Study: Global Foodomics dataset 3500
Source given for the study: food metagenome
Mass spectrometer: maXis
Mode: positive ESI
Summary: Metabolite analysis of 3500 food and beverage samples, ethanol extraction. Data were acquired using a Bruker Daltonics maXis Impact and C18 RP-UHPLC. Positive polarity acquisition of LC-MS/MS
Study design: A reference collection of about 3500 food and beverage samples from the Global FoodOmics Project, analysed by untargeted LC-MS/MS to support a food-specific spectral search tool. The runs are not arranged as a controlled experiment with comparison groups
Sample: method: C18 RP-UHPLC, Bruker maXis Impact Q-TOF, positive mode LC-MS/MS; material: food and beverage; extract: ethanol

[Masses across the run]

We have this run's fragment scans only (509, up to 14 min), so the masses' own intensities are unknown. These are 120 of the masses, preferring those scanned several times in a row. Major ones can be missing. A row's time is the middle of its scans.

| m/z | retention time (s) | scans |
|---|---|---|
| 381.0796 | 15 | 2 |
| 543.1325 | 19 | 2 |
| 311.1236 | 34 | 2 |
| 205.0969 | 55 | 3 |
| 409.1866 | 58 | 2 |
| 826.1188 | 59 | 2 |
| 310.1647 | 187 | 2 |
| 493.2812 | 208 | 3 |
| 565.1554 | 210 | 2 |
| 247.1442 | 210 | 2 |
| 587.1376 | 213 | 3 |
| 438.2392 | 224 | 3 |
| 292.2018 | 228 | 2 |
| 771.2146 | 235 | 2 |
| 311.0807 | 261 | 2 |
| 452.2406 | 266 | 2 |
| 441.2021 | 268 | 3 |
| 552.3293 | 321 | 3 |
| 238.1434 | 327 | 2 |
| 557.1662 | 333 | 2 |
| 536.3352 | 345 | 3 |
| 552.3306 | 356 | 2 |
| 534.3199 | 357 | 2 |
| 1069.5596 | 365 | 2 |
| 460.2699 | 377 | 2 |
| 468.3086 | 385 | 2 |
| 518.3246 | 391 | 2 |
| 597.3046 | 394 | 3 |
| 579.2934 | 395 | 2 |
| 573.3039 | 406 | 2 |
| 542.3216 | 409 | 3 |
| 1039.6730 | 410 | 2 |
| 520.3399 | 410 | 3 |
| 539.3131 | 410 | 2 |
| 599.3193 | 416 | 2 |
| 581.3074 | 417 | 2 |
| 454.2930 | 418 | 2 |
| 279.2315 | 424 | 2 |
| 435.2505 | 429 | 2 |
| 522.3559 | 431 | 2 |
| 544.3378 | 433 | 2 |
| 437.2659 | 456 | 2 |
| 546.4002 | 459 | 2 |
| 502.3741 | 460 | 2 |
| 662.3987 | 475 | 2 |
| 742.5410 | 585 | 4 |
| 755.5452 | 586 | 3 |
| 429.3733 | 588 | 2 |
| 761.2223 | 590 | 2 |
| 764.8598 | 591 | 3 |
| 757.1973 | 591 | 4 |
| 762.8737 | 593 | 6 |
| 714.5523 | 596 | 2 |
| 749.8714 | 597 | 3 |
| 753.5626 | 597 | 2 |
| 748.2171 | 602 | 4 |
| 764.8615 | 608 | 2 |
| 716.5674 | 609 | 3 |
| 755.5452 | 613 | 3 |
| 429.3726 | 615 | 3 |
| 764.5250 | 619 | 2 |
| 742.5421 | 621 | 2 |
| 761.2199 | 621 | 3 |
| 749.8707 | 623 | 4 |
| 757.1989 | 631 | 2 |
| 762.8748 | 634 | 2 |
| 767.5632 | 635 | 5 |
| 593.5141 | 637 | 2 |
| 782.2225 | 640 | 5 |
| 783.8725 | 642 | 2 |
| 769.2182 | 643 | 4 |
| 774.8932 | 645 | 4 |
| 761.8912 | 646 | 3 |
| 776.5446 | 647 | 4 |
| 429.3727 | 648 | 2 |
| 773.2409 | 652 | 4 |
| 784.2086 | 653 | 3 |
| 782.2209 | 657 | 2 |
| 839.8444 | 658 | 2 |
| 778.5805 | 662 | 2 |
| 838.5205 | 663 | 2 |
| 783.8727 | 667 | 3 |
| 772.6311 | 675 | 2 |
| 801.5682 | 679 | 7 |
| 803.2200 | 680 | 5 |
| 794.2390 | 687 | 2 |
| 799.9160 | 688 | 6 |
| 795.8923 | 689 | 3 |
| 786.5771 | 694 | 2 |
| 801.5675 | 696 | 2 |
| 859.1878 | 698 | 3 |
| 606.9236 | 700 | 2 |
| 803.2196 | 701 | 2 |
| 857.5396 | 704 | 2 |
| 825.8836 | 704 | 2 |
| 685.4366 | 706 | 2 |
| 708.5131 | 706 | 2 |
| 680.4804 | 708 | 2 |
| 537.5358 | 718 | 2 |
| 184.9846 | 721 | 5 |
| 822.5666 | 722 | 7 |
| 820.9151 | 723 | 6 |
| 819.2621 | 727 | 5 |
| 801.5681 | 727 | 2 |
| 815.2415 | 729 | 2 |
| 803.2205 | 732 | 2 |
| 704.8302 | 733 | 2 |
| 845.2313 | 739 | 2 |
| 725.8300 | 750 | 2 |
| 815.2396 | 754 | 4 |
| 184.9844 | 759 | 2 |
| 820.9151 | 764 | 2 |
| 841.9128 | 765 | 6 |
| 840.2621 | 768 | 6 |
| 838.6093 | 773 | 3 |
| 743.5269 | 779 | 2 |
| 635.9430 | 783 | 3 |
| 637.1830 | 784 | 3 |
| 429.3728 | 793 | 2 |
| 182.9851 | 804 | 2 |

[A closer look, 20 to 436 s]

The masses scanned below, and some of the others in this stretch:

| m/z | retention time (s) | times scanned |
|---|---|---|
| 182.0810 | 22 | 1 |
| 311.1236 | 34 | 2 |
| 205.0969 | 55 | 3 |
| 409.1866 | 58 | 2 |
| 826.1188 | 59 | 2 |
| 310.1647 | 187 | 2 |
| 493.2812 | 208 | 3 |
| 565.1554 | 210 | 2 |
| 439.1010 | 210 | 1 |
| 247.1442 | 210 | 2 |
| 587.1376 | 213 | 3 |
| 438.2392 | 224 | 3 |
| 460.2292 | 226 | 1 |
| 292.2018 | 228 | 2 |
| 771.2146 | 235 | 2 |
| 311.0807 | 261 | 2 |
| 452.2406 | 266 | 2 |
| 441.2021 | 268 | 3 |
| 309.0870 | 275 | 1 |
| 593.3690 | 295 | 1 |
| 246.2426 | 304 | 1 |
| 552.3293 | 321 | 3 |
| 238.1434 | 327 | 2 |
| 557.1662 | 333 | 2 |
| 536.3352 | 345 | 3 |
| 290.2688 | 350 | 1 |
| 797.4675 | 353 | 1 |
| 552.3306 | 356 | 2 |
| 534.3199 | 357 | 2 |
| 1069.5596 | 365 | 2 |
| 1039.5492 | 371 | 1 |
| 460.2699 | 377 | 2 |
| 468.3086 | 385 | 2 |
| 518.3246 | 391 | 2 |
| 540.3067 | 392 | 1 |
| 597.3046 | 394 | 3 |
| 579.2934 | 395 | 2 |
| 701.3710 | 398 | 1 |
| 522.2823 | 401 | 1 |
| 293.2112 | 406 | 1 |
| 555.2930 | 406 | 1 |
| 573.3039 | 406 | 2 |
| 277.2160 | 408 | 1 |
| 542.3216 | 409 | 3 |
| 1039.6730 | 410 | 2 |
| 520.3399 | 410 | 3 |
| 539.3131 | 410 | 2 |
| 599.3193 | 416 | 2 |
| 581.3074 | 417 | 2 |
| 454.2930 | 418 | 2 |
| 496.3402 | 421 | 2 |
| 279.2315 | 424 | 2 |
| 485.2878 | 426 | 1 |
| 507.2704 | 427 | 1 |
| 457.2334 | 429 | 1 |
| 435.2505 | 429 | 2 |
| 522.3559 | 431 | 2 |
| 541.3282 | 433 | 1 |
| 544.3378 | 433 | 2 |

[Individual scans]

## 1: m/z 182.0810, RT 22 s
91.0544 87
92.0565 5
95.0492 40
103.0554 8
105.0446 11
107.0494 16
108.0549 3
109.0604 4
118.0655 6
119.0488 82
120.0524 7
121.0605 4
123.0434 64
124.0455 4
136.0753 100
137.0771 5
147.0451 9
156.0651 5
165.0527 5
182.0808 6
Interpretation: Tyrosine, C9H11NO3, [M+H]+, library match (level 2). SMILES NC(Cc1ccc(O)cc1)C(=O)O.
Peak formulas, by exact mass: 91.0544 C7H7+ benzyl/tropylium; 95.0492 C6H7O+ (piece *c1ccc(O)cc1); 107.0494 C7H7O+ hydroxybenzyl; 118.0655 C8H8N+; 119.0488 C8H7O+; 123.0434 C7H7O2+; 136.0753 C8H10NO+ tyrosine immonium; 182.0808 C9H12NO3+ (precursor)

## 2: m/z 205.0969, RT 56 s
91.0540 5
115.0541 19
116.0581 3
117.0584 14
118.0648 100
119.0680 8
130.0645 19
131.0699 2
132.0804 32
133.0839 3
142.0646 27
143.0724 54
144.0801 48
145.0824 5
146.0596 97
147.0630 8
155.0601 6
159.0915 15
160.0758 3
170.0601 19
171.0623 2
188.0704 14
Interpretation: Neutral formula C11H12N2O2 ([M+H]+); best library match Tryptophan, SMILES c1ccc2[nH]cc(CC(N)C(=O)O)c2c1.
Peak formulas, by exact mass: 91.0540 C7H7+; 115.0541 C9H7+; 118.0648 C8H8N+ (piece *c1c[nH]c2ccccc12); 130.0645 C9H8N+ indolylmethyl (quinolinium); 132.0804 C9H10N+ (piece *Cc1c[nH]c2ccccc12); 142.0646 C10H8N+; 143.0724 C10H9N+•; 144.0801 C10H10N+; 146.0596 C9H8NO+; 159.0915 C10H11N2+ tryptophan immonium; 170.0601 C11H8NO+; 188.0704 C11H10NO2+

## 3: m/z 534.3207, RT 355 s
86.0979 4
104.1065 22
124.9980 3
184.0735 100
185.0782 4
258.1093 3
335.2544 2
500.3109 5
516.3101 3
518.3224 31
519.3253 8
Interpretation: A weak lead: PC 18:2, C26H48NO8P, [M+H]+. Confidence 0.63.
Peak formulas, by exact mass: 104.1065 C5H14NO+; 184.0735 C5H15NO4P+

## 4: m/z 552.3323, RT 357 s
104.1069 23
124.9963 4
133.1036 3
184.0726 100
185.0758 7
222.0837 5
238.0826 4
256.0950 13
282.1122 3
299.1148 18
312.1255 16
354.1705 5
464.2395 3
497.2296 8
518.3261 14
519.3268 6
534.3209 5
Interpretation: A weak lead: LPC 18:2;O2, C26H50NO9P, [M+H]+. Confidence 0.90.
Peak formulas, by exact mass: 104.1069 C5H14NO+; 184.0726 C5H15NO4P+; 256.0950 C8H19NO6P+; 534.3209 C26H49NO8P+

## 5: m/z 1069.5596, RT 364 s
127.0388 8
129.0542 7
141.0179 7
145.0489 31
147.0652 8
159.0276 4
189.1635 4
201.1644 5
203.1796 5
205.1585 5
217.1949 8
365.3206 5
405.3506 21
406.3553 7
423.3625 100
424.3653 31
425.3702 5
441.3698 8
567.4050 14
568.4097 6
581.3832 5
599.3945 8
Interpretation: [M+H]+ of C54H84O21; probably Soyasaponin bg, CC1=C(O)C(=O)CC(OC2CC(C)(C)CC3C4=CCC5C6(C)CCC(OC7OC(C(=O)O)C(O)C(O)C7OC7OC(CO)C(O)C(O)C7OC7OC(C)C(O)C(O)C7O)C(C)(CO)C6CCC5(C)C4(C)CCC23C)O1 or a near isomer. Confidence 0.72.
Peak formulas, by exact mass: 127.0388 C6H7O3+; 129.0542 C6H9O3+; 141.0179 C6H5O4+; 145.0489 C6H9O4+; 147.0652 C6H11O4+; 189.1635 C14H21+; 201.1644 C15H21+; 203.1796 C15H23+; 205.1585 C14H21O+; 217.1949 C16H25+; 365.3206 C27H41+; 405.3506 C30H45+; 423.3625 C30H47O+; 599.3945 C36H55O7+

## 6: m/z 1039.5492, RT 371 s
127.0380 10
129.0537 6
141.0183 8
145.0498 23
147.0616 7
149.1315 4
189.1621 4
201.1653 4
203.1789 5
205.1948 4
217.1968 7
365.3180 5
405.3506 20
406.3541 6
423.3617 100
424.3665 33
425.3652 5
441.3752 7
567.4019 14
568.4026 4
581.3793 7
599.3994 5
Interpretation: [M+H]+ of C53H82O20; probably 3-Rha(1-2)Ara(1-2)GluA-22-DDMP Soyasaponenol B (NMR), CC1=C(O)C(=O)CC(OC2CC(C)(C)CC3C4=CCC5C6(C)CCC(OC7OC(C(=O)O)C(O)C(O)C7OC7OCC(O)C(O)C7OC7OC(C)C(O)C(O)C7O)C(C)(CO)C6CCC5(C)C4(C)CCC23C)O1 or a near isomer. Confidence 0.79. Class: Organooxygen compounds.
Peak formulas, by exact mass: 127.0380 C6H7O3+; 129.0537 C6H9O3+; 141.0183 C6H5O4+; 145.0498 C6H9O4+; 149.1315 C11H17+; 203.1789 C15H23+; 205.1948 C15H25+; 365.3180 C27H41+; 405.3506 C30H45+; 423.3617 C30H47O+; 599.3994 C29H59O12+

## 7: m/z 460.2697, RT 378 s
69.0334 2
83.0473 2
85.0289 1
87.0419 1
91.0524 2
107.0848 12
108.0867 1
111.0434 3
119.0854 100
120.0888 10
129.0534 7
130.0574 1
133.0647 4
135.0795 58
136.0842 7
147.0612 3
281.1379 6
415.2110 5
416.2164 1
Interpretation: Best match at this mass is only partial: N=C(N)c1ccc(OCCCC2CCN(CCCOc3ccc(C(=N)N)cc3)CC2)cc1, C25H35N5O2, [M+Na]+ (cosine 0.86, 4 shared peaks). By mass alone: 119.0854 C9H11+, 107.0848 C8H11+.

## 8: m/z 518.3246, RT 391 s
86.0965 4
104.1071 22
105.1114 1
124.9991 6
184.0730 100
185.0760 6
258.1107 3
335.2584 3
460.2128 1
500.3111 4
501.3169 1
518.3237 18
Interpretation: LPC 18:3, C26H48NO7P, [M+H]+; lysophosphatidylcholine by its class-specific fragments. Double-bond position and branching are not determined.
Peak formulas, by exact mass: 86.0965 C5H12N+; 104.1071 C5H14NO+; 124.9991 C2H6O4P+; 184.0730 C5H15NO4P+; 500.3111 C26H47NO6P+; 518.3237 C26H49NO7P+ (precursor)

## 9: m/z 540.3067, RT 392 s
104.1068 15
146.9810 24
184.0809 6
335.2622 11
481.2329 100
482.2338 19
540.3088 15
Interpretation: Elutes with scan 8, and together they fit one molecule, C26H48NO7P, as [M+H]+ there and [M+Na]+ here. That would make the ion C26H48NNaO7P+.
Peak formulas, by exact mass: 104.1068 C5H14NO+; 146.9810 C2H5NaO4P+; 481.2329 C23H39NaO7P+; 540.3088 C26H48NNaO7P+ (precursor)

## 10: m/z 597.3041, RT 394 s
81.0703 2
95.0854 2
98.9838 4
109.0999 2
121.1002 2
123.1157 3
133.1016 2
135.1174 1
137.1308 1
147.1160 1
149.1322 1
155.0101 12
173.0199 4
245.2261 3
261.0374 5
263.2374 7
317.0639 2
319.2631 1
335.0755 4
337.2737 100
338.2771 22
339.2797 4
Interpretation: A weak lead: LPI 18:2, C27H49O12P, [M+H]+. Confidence 0.67.
Peak formulas, by exact mass: 155.0101 C3H8O5P+; 173.0199 C3H10O6P+; 261.0374 C6H14O9P+; 263.2374 C18H31O+; 337.2737 C21H37O3+

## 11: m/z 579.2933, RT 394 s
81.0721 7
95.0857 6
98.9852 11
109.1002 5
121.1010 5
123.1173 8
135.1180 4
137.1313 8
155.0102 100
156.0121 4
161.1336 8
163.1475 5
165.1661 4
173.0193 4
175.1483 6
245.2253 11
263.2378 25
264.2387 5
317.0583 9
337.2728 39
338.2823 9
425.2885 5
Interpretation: Appears at about the same time as scan 10, and the two masses fit one molecule, C27H49O12P, as [M+H]+ there and [M+H-H2O]+ here. The ion is then C27H48O11P+.
Peak formulas, by exact mass: 95.0857 C7H11+; 109.1002 C8H13+; 121.1010 C9H13+; 123.1173 C9H15+; 137.1313 C10H17+; 155.0102 C3H8O5P+; 163.1475 C12H19+; 175.1483 C13H19+; 245.2253 C18H29+; 263.2378 C18H31O+; 337.2728 C21H37O3+; 425.2885 C24H41O6+

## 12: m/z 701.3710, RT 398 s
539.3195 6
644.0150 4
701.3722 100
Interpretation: Best ion formula, uncertain: C33H58NaO14+. A better scan would help confirm this. Confidence 0.75.
Peak formulas, by exact mass: 539.3195 C27H48NaO9+; 701.3722 C33H58NaO14+ (precursor)

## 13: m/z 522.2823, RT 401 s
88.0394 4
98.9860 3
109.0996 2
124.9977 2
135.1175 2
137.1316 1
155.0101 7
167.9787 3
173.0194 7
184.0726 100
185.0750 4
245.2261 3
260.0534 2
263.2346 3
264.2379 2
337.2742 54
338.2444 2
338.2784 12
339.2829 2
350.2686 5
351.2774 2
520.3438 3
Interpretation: A weak lead: LPS 18:2, C24H44NO9P, [M+H]+. Confidence 0.66.
Peak formulas, by exact mass: 88.0394 C3H6NO2+; 155.0101 C3H8O5P+; 184.0726 C5H15NO4P+; 337.2742 C21H37O3+; 350.2686 C21H36NO3+

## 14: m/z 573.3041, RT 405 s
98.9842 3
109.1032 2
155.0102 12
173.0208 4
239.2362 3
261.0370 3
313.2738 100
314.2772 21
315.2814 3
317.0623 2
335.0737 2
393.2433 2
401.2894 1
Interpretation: Likely the lipid LPI 16:0 (C25H49O12P, [M+H]+). Confidence 0.90.
Peak formulas, by exact mass: 155.0102 C3H8O5P+; 313.2738 C19H37O3+

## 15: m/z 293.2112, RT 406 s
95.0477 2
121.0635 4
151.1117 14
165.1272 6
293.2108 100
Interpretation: Ion C18H29O3+, likely [M+H]+ of C18H28O3; structure open. Confidence 0.72.
Candidates for C18H28O3 [M+H]+, with the chance of each: CCC=CCCOC(=O)CC1CCC(=O)C1CC=CCC: 0.12; 6-(2,4,4-trimethyl-6-oxocyclohexen-1-yl)hexyl prop-2-enoate, C=CC(=O)OCCCCCCC1=C(C)CC(C)(C)CC1=O: 0.04; something else: 0.84
Peak formulas, by exact mass: 151.1117 C10H15O+; 165.1272 C11H17O+; 293.2108 C18H29O3+ (precursor)

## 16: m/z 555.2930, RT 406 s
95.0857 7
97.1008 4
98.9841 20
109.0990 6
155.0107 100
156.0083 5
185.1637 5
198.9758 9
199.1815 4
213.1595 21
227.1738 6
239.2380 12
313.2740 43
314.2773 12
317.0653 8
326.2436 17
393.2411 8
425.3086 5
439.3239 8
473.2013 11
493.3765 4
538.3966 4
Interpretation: Likely the lipid LPI 16:0 (C25H49O12P, [M+H-H2O]+). Confidence 0.71.
Peak formulas, by exact mass: 95.0857 C7H11+; 97.1008 C7H13+; 98.9841 H4O4P+; 155.0107 C3H8O5P+; 313.2740 C19H37O3+; 393.2411 C19H38O6P+; 425.3086 C21H45O8+; 439.3239 C22H47O8+

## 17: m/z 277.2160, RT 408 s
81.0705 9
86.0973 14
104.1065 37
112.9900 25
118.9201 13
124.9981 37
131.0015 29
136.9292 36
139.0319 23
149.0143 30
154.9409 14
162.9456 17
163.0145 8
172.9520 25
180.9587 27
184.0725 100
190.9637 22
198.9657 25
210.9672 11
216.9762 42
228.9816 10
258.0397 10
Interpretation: By mass alone: 81.0705 C6H9+.

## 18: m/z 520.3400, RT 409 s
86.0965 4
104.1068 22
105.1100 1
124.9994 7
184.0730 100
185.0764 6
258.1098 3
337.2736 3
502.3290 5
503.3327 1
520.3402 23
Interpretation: Lipid: LPC 18:2 (C26H50NO7P, [M+H]+).
Peak formulas, by exact mass: 104.1068 C5H14NO+; 124.9994 C2H6O4P+; 184.0730 C5H15NO4P+; 502.3290 C26H49NO6P+; 520.3402 C26H51NO7P+ (precursor)

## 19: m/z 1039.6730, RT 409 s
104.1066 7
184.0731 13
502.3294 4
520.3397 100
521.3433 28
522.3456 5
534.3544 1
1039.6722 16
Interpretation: Elutes with scan 18, and together they fit one molecule, C26H50NO7P, as [M+H]+ there and [2M+H]+ here. So this ion is probably C52H101N2O14P2+.

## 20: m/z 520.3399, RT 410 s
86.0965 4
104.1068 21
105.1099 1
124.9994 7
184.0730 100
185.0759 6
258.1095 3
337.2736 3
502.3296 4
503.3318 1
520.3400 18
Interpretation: Level 3: LPC 18:2 | C26H50NO7P | [M+H]+. The chain is known only by its carbons and double bonds.
Peak formulas, by exact mass: 104.1068 C5H14NO+; 124.9994 C2H6O4P+; 184.0730 C5H15NO4P+; 502.3296 C26H49NO6P+; 520.3400 C26H51NO7P+ (precursor)

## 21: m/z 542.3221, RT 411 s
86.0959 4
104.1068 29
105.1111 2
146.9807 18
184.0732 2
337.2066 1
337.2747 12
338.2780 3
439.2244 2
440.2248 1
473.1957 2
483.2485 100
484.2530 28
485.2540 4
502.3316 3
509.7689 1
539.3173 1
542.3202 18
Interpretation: Comes out with scan 18, and the two masses fit one molecule, C26H50NO7P, as [M+H]+ there and [M+Na]+ here. The ion is then C26H50NNaO7P+.
Peak formulas, by exact mass: 104.1068 C5H14NO+; 146.9807 C2H5NaO4P+; 337.2747 C21H37O3+; 483.2485 C23H41NaO7P+; 542.3202 C26H50NNaO7P+ (precursor)

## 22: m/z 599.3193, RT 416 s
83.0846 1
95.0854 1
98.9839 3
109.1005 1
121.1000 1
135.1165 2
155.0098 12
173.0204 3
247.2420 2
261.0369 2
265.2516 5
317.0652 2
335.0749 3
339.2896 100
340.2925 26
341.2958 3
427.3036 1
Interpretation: Ion C27H52O12P+, likely [M+H]+ of C27H51O12P; structure open. Confidence 0.99. Class: Glycerophospholipids.
Peak formulas, by exact mass: 155.0098 C3H8O5P+; 265.2516 C18H33O+; 339.2896 C21H39O3+

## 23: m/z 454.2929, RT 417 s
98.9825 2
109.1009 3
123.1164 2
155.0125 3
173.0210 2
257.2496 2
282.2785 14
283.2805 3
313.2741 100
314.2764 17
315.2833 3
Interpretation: Fragments are those of a lysophosphatidylethanolamine. Mass fits LPE 16:0, C21H44NO7P, as [M+H]+.
Peak formulas, by exact mass: 282.2785 C18H36NO+; 313.2741 C19H37O3+

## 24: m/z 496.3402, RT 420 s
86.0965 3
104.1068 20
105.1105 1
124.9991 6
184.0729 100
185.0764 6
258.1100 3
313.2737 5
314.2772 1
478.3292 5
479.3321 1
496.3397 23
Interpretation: LPC 16:0, C24H50NO7P, [M+H]+; lysophosphatidylcholine by its class-specific fragments.
Peak formulas, by exact mass: 104.1068 C5H14NO+; 124.9991 C2H6O4P+; 184.0729 C5H15NO4P+; 313.2737 C19H37O3+; 478.3292 C24H49NO6P+; 496.3397 C24H51NO7P+ (precursor)

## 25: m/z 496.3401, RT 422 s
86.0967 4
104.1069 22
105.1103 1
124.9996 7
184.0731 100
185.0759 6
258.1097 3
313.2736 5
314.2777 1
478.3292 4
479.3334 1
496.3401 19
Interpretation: Lipid: LPC 16:0 (C24H50NO7P, [M+H]+).
Peak formulas, by exact mass: 104.1069 C5H14NO+; 124.9996 C2H6O4P+; 184.0731 C5H15NO4P+; 313.2736 C19H37O3+; 478.3292 C24H49NO6P+; 496.3401 C24H51NO7P+ (precursor)

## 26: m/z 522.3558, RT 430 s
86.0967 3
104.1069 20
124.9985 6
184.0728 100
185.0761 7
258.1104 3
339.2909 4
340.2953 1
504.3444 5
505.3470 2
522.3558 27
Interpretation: [M+H]+ of LPC 18:1, C26H52NO7P (rule-based lipid annotation).
Peak formulas, by exact mass: 104.1069 C5H14NO+; 184.0728 C5H15NO4P+; 504.3444 C26H51NO6P+; 522.3558 C26H53NO7P+ (precursor)

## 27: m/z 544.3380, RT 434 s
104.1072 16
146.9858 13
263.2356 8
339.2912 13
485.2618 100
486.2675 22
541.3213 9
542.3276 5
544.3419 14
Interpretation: Appears at about the same time as scan 26, and together they fit one molecule, C26H52NO7P, as [M+H]+ there and [M+Na]+ here. The ion is then C26H52NNaO7P+.
Peak formulas, by exact mass: 104.1072 C5H14NO+; 263.2356 C18H31O+; 339.2912 C24H37N+•; 485.2618 C23H43NaO7P+; 544.3419 C26H52NNaO7P+ (precursor)

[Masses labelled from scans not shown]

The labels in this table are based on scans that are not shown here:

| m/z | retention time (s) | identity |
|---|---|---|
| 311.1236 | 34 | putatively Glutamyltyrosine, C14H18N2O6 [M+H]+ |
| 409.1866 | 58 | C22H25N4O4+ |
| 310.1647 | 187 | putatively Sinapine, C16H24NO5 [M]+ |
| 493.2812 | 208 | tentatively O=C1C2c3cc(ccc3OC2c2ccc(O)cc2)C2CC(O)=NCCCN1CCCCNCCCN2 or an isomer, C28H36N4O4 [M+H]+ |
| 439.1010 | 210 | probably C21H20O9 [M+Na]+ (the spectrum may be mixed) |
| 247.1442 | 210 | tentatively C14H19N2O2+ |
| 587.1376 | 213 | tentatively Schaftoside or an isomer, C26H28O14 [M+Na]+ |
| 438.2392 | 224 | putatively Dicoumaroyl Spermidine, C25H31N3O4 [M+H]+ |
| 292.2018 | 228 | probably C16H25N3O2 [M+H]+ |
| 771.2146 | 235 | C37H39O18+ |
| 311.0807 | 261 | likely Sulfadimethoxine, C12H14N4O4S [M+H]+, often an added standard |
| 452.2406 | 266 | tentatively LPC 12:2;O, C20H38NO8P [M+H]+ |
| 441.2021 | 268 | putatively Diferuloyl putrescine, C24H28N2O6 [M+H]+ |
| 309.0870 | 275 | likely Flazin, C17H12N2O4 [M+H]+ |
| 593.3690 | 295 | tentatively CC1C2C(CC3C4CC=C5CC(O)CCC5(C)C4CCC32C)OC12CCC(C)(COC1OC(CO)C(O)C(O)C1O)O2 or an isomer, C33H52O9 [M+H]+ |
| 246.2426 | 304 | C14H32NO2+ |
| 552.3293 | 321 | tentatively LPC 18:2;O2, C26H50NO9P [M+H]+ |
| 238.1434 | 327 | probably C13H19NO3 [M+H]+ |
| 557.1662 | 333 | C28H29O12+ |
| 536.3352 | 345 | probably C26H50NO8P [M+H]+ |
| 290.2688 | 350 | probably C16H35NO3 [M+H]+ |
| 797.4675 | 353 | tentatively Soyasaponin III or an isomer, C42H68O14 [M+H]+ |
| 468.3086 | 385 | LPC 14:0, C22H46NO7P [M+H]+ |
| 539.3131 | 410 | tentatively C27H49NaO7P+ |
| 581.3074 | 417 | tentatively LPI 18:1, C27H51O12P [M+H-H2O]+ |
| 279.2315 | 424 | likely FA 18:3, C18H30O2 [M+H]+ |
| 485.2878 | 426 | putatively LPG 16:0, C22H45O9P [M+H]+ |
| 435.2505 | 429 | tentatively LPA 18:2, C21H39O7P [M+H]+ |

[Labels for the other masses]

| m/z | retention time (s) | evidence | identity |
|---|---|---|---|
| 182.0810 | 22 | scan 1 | putatively Tyrosine, C9H11NO3 [M+H]+ |
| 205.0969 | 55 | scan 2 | putatively Tryptophan, C11H12N2O2 [M+H]+ |
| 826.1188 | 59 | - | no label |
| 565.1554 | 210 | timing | probably [M+H]+ of the molecule that gives 587.1376 (tentatively Schaftoside or an isomer) |
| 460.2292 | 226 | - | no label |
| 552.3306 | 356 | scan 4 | tentatively LPC 18:2;O2, C26H50NO9P [M+H]+ |
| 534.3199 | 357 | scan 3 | tentatively PC 18:2, C26H48NO8P [M+H]+ |
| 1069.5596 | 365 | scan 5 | likely Soyasaponin bg or an isomer, C54H84O21 [M+H]+ |
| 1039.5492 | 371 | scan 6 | likely 3-Rha(1-2)Ara(1-2)GluA-22-DDMP Soyasaponenol B (NMR) or an isomer, C53H82O20 [M+H]+ |
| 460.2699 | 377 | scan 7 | no label |
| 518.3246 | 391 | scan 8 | LPC 18:3, C26H48NO7P [M+H]+ |
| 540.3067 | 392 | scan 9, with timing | probably [M+Na]+ of the molecule that gives 518.3246 (LPC 18:3) |
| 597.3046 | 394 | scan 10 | tentatively LPI 18:2, C27H49O12P [M+H]+ |
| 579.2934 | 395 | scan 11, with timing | probably [M+H-H2O]+ of the molecule that gives 597.3046 (tentatively LPI 18:2) |
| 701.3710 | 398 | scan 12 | tentatively C33H58NaO14+ |
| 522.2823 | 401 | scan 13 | tentatively LPS 18:2, C24H44NO9P [M+H]+ |
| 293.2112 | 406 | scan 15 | probably C18H28O3 [M+H]+ |
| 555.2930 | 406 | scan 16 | likely LPI 16:0, C25H49O12P [M+H-H2O]+ |
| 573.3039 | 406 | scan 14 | likely LPI 16:0, C25H49O12P [M+H]+ |
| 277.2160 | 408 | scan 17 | no label |
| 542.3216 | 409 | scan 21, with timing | probably [M+Na]+ of the molecule that gives 520.3399 (LPC 18:2) |
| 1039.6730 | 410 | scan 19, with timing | probably [2M+H]+ of the molecule that gives 520.3399 (LPC 18:2) |
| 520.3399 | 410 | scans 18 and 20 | LPC 18:2, C26H50NO7P [M+H]+ |
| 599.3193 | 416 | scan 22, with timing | probably [M+H]+ of the molecule that gives 581.3074 (tentatively LPI 18:1) |
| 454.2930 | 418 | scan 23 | LPE 16:0, C21H44NO7P [M+H]+ |
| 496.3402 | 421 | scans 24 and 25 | LPC 16:0, C24H50NO7P [M+H]+ |
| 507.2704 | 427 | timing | probably [M+Na]+ of the molecule that gives 485.2878 (putatively LPG 16:0) |
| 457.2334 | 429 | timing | probably [M+Na]+ of the molecule that gives 435.2505 (tentatively LPA 18:2) |
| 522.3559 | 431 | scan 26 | LPC 18:1, C26H52NO7P [M+H]+ |
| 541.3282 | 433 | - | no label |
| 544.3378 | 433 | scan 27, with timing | probably [M+Na]+ of the molecule that gives 522.3559 (LPC 18:1) |

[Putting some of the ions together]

- At 213 s, 2 masses probably come from one molecule, tentatively Schaftoside or an isomer (C26H28O14): 587.1376 [M+Na]+ and 565.1554 [M+H]+.
- At 391 s, 2 masses probably come from one molecule, LPC 18:3 (C26H48NO7P): 518.3246 [M+H]+ and 540.3067 [M+Na]+.
- At 394 s, 2 masses probably come from one molecule, tentatively LPI 18:2 (C27H49O12P): 597.3046 [M+H]+ and 579.2934 [M+H-H2O]+.
- At 410 s, 3 masses probably come from one molecule, LPC 18:2 (C26H50NO7P): 520.3399 [M+H]+, 542.3216 [M+Na]+ and 1039.6730 [2M+H]+.
- At 417 s, 2 masses probably come from one molecule, tentatively LPI 18:1 (C27H51O12P): 581.3074 [M+H-H2O]+ and 599.3193 [M+H]+.
- At 426 s, 2 masses probably come from one molecule, putatively LPG 16:0 (C22H45O9P): 485.2878 [M+H]+ and 507.2704 [M+Na]+.
- At 429 s, 2 masses probably come from one molecule, tentatively LPA 18:2 (C21H39O7P): 435.2505 [M+H]+ and 457.2334 [M+Na]+.
- At 431 s, 2 masses probably come from one molecule, LPC 18:1 (C26H52NO7P): 522.3559 [M+H]+ and 544.3378 [M+Na]+.